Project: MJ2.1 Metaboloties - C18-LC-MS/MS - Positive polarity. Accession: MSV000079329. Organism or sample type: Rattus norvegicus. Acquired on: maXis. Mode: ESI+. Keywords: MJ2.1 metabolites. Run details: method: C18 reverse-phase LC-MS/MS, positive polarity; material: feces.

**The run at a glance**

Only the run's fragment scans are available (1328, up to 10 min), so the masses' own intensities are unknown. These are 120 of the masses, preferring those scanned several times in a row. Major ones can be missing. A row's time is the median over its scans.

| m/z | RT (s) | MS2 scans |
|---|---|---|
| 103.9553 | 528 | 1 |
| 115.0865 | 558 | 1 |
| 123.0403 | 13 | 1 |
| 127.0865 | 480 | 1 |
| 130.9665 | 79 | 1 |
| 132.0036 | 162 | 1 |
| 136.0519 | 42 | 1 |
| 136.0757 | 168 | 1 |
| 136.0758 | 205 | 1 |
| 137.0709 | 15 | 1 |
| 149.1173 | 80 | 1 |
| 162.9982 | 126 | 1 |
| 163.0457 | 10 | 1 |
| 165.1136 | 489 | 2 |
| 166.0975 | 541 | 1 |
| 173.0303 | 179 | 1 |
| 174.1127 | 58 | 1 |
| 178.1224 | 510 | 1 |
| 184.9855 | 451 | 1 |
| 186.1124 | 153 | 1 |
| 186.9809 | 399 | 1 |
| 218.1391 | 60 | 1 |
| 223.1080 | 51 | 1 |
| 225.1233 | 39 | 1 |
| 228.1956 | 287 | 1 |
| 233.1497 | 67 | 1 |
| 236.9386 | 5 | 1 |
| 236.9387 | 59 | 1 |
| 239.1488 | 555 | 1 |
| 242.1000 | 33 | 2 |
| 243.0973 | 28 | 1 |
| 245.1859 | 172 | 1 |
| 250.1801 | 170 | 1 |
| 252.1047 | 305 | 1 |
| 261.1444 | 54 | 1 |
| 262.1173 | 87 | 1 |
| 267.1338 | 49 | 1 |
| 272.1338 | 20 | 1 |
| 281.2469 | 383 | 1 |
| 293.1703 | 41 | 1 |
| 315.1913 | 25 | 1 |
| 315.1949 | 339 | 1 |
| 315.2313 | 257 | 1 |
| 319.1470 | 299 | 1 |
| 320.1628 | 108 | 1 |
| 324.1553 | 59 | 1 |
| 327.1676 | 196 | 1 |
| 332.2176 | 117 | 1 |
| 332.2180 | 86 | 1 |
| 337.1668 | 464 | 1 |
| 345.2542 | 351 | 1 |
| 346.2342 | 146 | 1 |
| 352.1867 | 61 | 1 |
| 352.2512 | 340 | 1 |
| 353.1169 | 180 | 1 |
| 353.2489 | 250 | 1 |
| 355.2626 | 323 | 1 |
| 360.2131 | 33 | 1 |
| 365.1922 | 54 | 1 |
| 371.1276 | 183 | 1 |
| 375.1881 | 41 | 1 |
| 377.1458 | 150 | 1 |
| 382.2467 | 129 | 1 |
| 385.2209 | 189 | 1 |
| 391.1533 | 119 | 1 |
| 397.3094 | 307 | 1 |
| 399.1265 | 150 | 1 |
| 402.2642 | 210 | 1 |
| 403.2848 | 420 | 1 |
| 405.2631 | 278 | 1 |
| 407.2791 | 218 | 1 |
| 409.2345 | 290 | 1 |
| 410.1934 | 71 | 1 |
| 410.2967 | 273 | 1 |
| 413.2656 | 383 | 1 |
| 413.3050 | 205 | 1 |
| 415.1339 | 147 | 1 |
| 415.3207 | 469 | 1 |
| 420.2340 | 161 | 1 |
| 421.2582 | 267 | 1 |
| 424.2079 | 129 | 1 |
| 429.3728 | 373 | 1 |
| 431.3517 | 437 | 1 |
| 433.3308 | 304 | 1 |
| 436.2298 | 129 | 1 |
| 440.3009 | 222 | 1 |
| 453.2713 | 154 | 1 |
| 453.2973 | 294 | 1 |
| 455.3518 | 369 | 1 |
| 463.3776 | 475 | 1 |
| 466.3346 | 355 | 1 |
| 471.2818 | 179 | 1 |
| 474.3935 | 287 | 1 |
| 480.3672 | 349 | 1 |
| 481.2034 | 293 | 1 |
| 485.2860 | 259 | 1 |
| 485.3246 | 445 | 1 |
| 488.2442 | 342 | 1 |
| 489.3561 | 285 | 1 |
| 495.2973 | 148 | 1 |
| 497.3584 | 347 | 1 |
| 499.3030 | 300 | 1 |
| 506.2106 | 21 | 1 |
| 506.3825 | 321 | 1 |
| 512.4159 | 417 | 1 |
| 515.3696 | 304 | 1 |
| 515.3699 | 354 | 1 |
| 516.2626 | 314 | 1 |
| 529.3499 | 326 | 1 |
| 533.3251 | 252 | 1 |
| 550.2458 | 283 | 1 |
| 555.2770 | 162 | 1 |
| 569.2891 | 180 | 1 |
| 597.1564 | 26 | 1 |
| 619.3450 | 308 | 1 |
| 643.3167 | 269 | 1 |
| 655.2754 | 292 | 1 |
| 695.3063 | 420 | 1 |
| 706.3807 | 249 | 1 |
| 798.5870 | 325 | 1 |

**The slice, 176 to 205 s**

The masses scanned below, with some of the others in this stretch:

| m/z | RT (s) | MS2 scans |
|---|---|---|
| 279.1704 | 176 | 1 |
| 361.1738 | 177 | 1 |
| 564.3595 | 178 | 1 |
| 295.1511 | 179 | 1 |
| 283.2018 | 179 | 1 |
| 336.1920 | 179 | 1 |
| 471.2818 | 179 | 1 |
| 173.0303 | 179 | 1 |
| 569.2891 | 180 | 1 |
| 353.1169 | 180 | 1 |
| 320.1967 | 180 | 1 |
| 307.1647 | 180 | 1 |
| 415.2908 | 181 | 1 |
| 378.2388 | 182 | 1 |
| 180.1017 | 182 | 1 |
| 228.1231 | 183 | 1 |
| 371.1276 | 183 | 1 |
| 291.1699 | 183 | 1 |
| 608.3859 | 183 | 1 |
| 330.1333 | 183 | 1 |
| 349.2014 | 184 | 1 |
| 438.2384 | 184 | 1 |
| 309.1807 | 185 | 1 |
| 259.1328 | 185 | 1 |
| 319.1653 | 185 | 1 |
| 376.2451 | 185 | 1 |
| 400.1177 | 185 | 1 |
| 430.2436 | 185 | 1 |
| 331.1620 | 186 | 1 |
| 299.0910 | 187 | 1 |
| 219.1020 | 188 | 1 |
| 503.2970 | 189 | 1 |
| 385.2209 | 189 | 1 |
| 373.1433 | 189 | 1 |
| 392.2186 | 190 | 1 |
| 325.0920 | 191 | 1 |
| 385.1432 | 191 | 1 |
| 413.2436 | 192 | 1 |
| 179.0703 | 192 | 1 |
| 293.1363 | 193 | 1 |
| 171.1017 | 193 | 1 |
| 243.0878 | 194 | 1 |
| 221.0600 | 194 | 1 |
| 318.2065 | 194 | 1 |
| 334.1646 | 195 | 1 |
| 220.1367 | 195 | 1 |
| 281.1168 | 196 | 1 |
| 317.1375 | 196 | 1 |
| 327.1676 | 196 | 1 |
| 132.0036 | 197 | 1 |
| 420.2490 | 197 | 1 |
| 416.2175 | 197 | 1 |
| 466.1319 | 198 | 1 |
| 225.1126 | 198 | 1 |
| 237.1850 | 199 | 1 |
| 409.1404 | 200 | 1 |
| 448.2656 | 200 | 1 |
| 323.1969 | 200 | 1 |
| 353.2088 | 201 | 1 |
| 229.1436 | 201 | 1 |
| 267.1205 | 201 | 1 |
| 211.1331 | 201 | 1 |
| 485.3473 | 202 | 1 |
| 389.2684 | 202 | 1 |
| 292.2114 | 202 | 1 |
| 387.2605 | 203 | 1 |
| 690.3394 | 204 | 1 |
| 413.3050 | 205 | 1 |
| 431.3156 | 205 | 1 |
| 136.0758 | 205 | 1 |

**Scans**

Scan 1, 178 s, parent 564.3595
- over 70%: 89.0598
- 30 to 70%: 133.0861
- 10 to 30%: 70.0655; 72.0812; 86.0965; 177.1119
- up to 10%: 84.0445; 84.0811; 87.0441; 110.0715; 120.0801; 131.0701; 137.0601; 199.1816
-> Fragment formulas: 177.1119 C8H17O4+, 133.0861 C6H13O3+, 89.0598 C4H9O2+. The ion is C24H54NO13+. Class: Organooxygen compounds.

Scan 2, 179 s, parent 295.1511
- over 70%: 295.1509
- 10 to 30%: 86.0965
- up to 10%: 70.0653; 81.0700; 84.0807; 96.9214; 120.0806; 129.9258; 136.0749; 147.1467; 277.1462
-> Fragments with one fitting formula: 120.0806 C8H10N+, 86.0965 C5H12N+, 84.0807 C5H10N+, 81.0700 C6H9+, 70.0653 C4H8N+. Often a marker: 120.0806 (phenylalanine immonium), 86.0965 (leucine or isoleucine immonium), 84.0807 (lysine or pipecolate immonium); isomers are possible.

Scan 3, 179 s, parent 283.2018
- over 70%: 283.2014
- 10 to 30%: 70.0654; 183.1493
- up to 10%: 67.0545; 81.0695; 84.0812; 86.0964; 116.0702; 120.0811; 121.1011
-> Ion C15H27N2O3+, likely [M+H]+ of C15H26N2O3; structure open. Class: Carboxylic acids and derivatives.

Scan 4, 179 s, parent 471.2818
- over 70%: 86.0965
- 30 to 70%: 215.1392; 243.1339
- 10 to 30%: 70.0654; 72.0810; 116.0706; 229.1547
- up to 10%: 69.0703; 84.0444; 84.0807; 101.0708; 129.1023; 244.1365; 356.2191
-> Ion C22H39N4O7+, likely [M+H]+ of C22H38N4O7; structure open.

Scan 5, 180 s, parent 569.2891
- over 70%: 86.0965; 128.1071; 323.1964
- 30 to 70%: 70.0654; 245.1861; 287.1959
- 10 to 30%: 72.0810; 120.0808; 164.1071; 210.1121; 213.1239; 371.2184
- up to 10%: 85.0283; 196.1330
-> Losses from the precursor: C12H20O10 to 245.1861. Fragments with one fitting formula: 120.0808 C8H10N+, 86.0965 C5H12N+, 85.0283 C4H5O2+, 72.0810 C4H10N+, 70.0654 C4H8N+. Often a marker: 86.0965 (leucine or isoleucine immonium), 70.0654 (proline immonium); isomers are possible. Ranked ion formulas (unconfirmed): C28H45N2O8S+, score 0.09.

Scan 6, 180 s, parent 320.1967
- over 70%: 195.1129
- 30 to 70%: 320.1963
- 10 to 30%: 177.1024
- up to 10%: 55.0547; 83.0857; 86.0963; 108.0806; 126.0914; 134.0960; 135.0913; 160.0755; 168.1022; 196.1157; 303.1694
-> The ion is C17H26N3O3+. Another ion of the same compound would help confirm this.

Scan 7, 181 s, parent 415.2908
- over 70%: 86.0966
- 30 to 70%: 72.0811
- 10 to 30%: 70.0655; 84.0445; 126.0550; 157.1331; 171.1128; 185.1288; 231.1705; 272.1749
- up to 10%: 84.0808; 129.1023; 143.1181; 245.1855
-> Ion C20H39N4O5+, likely [M+H]+ of C20H38N4O5; structure open. Class: Polypeptides.
Chance of each structure for C20H38N4O5 [M+H]+:
  7% CCC(C)C(NC(=O)C(NC(=O)C(NC(=O)C(C)N)C(C)CC)C(C)C)C(=O)O (in silico)
  3% CCC(C)C(NC(=O)C(C)N)C(=O)NC(C(=O)NC(CC(C)C)C(=O)O)C(C)C (in silico)
  90% something else

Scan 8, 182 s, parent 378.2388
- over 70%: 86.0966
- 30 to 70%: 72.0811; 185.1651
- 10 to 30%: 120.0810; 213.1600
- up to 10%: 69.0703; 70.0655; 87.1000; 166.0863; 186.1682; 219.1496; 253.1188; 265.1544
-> Ion C20H32N3O4+, likely [M+H]+ of C20H31N3O4; structure open. Class: Polypeptides.
Chance of each structure for C20H31N3O4 [M+H]+:
  44% Ile-Val-Phe, CCC(C)C(N)C(=O)NC(C(=O)NC(Cc1ccccc1)C(=O)O)C(C)C
  4% Leu-Val-Phe, CC(C)CC(N)C(=O)NC(C(=O)NC(Cc1ccccc1)C(=O)O)C(C)C
  3% Val-Ile-Phe, CCC(C)C(NC(=O)C(N)C(C)C)C(=O)NC(Cc1ccccc1)C(=O)O
  49% something else

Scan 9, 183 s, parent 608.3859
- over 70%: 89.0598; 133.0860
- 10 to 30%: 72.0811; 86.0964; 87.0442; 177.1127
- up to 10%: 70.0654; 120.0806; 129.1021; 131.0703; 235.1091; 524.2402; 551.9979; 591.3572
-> Fragment formulas: 177.1127 C8H17O4+, 133.0860 C6H13O3+, 89.0598 C4H9O2+, 87.0442 C4H7O2+. The ion is C26H58NO14+. Class: Organooxygen compounds.

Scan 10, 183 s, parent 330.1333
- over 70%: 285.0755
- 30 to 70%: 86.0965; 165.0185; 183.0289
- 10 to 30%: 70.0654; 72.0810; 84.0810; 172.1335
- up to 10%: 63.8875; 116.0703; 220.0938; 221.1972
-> Ion C18H20NO5+, likely [M+H]+ of C18H19NO5; structure open.
Chance of each structure for C18H19NO5 [M+H]+:
  14% CN(C)Cc1c(O)cc2c(c1O)C(=O)CC(c1ccc(O)cc1)O2 (in silico)
  3% CN(C)Cc1c(O)cc(O)c2c1OC(c1ccc(O)cc1)CC2=O (in silico)
  83% something else

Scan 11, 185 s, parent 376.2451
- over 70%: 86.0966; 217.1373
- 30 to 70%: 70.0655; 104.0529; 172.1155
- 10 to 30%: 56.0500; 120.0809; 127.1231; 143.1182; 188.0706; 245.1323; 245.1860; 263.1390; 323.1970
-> Fragments with one fitting formula: 143.1182 C7H15N2O+, 127.1231 C7H15N2+, 120.0809 C8H10N+, 86.0966 C5H12N+, 70.0655 C4H8N+. Often a marker: 86.0966 (leucine or isoleucine immonium), 70.0655 (proline immonium); isomers are possible.

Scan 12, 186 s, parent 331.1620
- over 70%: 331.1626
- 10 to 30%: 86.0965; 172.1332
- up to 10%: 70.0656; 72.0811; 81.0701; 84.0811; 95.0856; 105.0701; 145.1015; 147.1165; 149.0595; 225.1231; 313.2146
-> Fragments with one fitting formula: 147.1165 C11H15+, 145.1015 C11H13+, 86.0965 C5H12N+, 84.0811 C5H10N+, 81.0701 C6H9+. Often a marker: 86.0965 (leucine or isoleucine immonium), 84.0811 (lysine or pipecolate immonium); isomers are possible.

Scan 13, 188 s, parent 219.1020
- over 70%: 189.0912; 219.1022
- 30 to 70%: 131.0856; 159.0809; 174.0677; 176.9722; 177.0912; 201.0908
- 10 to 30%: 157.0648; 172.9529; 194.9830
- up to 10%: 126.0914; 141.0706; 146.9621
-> The ion is C13H15O3+.

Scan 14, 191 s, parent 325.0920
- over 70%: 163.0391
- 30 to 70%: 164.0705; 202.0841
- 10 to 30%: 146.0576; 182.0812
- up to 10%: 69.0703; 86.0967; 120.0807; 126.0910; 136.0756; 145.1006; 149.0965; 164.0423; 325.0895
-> Losses from the precursor: C6H10O5 to 163.0391. [M+H-H2O]+ of C15H18O9; probably Caffeic acid hexoside, O=C(C=Cc1ccc(O)c(O)c1)OC1OC(CO)C(O)C(O)C1O or a near isomer. Class: Cinnamic acids and derivatives.
Chance of each structure for C15H18O9 [M+H-H2O]+:
  18% Caffeic acid hexoside, O=C(C=Cc1ccc(O)c(O)c1)OC1OC(CO)C(O)C(O)C1O
  4% O=C(C=Cc1ccc(O)c(O)c1)OC1C(O)OC(CO)C(O)C1O
  3% O=CC(OC(=O)C=Cc1ccc(O)c(O)c1)C(O)C(O)C(O)CO
  75% something else

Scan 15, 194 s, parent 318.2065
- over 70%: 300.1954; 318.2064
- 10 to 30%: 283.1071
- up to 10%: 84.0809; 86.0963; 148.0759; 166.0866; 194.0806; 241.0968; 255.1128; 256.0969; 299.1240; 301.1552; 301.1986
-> The ion is C19H28NO3+.

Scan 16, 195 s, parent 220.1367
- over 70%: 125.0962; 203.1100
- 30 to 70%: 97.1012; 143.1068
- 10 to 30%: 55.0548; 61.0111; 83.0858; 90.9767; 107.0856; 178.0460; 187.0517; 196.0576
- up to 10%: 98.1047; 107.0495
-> The ion is C10H22NO2S+. Class: Lactones.

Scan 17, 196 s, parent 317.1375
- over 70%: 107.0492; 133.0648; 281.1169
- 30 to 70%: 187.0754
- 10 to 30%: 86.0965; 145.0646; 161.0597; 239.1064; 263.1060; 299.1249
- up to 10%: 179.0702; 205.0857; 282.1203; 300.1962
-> Formula only (level 4): ion C18H21O5+; adduct uncertain.

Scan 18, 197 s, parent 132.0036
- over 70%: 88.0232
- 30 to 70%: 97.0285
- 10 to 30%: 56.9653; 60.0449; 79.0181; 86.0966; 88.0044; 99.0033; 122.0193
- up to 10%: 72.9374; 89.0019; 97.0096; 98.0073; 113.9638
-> No annotation.

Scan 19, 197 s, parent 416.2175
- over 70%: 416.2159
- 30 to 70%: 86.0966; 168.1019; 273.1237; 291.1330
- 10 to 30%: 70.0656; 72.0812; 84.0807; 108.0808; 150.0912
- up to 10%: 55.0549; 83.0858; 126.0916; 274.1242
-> Fragments with one fitting formula: 108.0808 C7H10N+, 86.0966 C5H12N+, 84.0807 C5H10N+, 72.0812 C4H10N+, 70.0656 C4H8N+. Often a marker: 86.0966 (leucine or isoleucine immonium), 84.0807 (lysine or pipecolate immonium), 70.0656 (proline immonium); isomers are possible. Ranked ion formulas (unconfirmed): C22H30N3O5+, score 0.35.

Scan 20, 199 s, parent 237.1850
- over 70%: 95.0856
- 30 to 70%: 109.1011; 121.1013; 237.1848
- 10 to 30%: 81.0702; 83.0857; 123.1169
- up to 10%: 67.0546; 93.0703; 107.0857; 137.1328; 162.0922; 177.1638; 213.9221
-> Ion C15H25O2+, likely [M+H]+ of C15H24O2; structure open.

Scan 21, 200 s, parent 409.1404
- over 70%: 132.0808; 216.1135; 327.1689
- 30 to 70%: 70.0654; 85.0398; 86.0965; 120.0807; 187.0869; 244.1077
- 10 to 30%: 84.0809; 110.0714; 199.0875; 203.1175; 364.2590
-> Fragments with one fitting formula: 132.0808 C9H10N+, 120.0807 C8H10N+, 86.0965 C5H12N+, 85.0398 C3H5N2O+, 70.0654 C4H8N+. Often a marker: 120.0807 (phenylalanine immonium), 86.0965 (leucine or isoleucine immonium), 70.0654 (proline immonium); isomers are possible.

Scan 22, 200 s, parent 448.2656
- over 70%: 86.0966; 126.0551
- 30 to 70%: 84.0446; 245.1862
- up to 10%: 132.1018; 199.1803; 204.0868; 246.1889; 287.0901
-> Losses from the precursor: C8H13NO5 to 245.1862. Fragments with one fitting formula: 86.0966 C5H12N+, 84.0446 C4H6NO+. Often a marker: 86.0966 (leucine or isoleucine immonium), 84.0446 (glutamate or glutamine fragment); isomers are possible. Ranked ion formulas (unconfirmed): C20H38N3O8+, score 0.28.

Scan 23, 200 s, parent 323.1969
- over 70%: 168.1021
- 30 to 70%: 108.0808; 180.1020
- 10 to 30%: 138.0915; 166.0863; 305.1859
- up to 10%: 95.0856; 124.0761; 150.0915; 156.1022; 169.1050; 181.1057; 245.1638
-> Fragments: 180.1020 C10H14NO2+, 168.1021 C9H14NO2+. Tentative composition C17H27N2O4+.

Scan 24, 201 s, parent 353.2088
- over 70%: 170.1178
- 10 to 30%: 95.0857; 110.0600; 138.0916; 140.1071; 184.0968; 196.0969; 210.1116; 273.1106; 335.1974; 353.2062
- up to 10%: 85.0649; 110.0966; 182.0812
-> Losses from the precursor: H2O to 335.1974. Tentative composition C18H29N2O5+. A better scan would help confirm this.

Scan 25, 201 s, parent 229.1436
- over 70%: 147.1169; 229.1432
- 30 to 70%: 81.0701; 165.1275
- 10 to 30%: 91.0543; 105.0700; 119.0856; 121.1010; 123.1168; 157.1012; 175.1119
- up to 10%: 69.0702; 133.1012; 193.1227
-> [M+H]+ of C12H20O4. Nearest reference: FA 12:2;O2; the fit is partial. Compound class: fatty acid.

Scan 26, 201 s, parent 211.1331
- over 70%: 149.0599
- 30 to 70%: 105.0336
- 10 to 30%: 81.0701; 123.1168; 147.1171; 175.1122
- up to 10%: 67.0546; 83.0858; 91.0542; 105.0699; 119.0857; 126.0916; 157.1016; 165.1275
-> Comes out with scan 25, and together they fit one molecule, C12H20O4, as [M+H]+ there and [M+H-H2O]+ here. The ion is then C12H19O3+.

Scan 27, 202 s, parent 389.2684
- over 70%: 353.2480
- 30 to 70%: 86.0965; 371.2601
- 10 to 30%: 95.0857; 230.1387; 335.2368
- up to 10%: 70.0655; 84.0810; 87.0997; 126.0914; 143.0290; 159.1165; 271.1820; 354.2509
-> Losses from the precursor: 2 H2O to 353.2480, 3 H2O to 335.2368. Fragments with one fitting formula: 159.1165 C12H15+, 95.0857 C7H11+, 86.0965 C5H12N+, 84.0810 C5H10N+, 70.0655 C4H8N+. Often a marker: 86.0965 (leucine or isoleucine immonium); isomers are possible.

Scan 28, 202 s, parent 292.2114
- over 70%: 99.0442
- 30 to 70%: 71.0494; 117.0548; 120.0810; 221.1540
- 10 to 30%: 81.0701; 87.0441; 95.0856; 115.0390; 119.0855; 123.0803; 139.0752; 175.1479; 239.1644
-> The ion is C14H30NO5+.

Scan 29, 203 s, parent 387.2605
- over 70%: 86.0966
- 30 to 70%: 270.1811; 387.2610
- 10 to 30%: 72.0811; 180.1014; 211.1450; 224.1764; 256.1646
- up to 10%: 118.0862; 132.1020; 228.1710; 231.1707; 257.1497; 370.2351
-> Fragment formulas: 270.1811 C13H24N3O3+, 86.0966 C5H12N+. Ion C18H35N4O5+, likely [M+H]+ of C18H34N4O5; structure open. Class: Carboxylic acids and derivatives.

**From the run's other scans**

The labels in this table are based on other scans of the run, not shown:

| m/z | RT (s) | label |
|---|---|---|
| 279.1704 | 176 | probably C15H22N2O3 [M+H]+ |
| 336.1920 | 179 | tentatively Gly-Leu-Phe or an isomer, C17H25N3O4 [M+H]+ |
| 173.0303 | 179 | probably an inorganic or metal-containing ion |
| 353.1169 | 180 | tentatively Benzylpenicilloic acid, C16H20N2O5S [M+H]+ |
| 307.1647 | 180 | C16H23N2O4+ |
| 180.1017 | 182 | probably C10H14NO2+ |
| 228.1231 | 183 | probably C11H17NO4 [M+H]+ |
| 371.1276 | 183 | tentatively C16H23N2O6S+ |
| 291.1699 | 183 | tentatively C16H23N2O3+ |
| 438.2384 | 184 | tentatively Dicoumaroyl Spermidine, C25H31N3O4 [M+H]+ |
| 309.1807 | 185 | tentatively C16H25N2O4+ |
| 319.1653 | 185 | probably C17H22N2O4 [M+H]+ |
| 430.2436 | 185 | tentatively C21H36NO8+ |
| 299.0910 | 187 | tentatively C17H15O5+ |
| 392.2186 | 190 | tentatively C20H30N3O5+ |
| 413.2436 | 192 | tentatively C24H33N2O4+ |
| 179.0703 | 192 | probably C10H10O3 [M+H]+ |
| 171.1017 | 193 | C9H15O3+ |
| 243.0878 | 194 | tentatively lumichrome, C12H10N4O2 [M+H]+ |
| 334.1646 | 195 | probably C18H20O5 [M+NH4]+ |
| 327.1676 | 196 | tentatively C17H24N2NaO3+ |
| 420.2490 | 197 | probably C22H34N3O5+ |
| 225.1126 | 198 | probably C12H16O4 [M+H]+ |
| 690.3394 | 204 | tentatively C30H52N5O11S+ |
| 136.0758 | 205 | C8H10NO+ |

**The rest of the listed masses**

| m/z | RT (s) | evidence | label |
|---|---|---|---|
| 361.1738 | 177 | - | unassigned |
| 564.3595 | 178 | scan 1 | C24H54NO13+ |
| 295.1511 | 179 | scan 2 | unassigned |
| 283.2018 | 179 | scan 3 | probably C15H26N2O3 [M+H]+ |
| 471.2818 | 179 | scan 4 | probably C22H38N4O7 [M+H]+ |
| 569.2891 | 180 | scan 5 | unassigned |
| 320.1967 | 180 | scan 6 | probably C17H26N3O3+ |
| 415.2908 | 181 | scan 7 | probably C20H38N4O5 [M+H]+ |
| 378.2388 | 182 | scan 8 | probably C20H31N3O4 [M+H]+ |
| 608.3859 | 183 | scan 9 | C26H58NO14+ |
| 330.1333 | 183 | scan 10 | probably C18H19NO5 [M+H]+ |
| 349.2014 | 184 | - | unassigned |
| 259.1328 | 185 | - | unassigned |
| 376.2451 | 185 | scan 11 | unassigned |
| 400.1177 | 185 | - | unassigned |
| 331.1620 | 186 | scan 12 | unassigned |
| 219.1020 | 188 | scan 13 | C13H15O3+ |
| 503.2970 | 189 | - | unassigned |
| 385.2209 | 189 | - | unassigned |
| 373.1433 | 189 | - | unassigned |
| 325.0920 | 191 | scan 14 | likely Caffeic acid hexoside or an isomer, C15H18O9 [M+H-H2O]+ |
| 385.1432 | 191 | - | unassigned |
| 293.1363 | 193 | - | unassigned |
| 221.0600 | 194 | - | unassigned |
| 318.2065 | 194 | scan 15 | C19H28NO3+ |
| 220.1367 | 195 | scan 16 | C10H22NO2S+ |
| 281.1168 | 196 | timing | probably [M+H-2H2O]+ of the molecule that gives 334.1646 (C18H20O5) |
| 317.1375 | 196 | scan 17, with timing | probably [M+H]+ of the molecule that gives 334.1646 (C18H20O5) |
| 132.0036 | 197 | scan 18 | unassigned |
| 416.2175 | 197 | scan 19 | unassigned |
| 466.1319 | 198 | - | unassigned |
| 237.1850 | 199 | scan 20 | probably C15H24O2 [M+H]+ |
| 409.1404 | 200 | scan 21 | unassigned |
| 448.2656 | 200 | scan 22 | unassigned |
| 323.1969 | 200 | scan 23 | tentatively C17H27N2O4+ |
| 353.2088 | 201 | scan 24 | tentatively C18H29N2O5+ |
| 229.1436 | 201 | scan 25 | tentatively FA 12:2;O2 or an isomer, C12H20O4 [M+H]+ |
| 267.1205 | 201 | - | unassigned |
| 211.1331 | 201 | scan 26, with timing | probably [M+H-H2O]+ of the molecule that gives 229.1436 (tentatively FA 12:2;O2 or an isomer) |
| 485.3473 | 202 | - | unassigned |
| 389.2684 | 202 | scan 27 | unassigned |
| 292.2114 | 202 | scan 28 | C14H30NO5+ |
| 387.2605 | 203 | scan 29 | probably C18H34N4O5 [M+H]+ |
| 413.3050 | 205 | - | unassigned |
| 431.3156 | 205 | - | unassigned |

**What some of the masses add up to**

- At 195 s, 3 masses probably come from one molecule, C18H20O5: 334.1646 [M+NH4]+, 317.1375 [M+H]+ and 281.1168 [M+H-2H2O]+.
- At 201 s, 2 masses probably come from one molecule, tentatively FA 12:2;O2 or an isomer (C12H20O4): 229.1436 [M+H]+ and 211.1331 [M+H-H2O]+.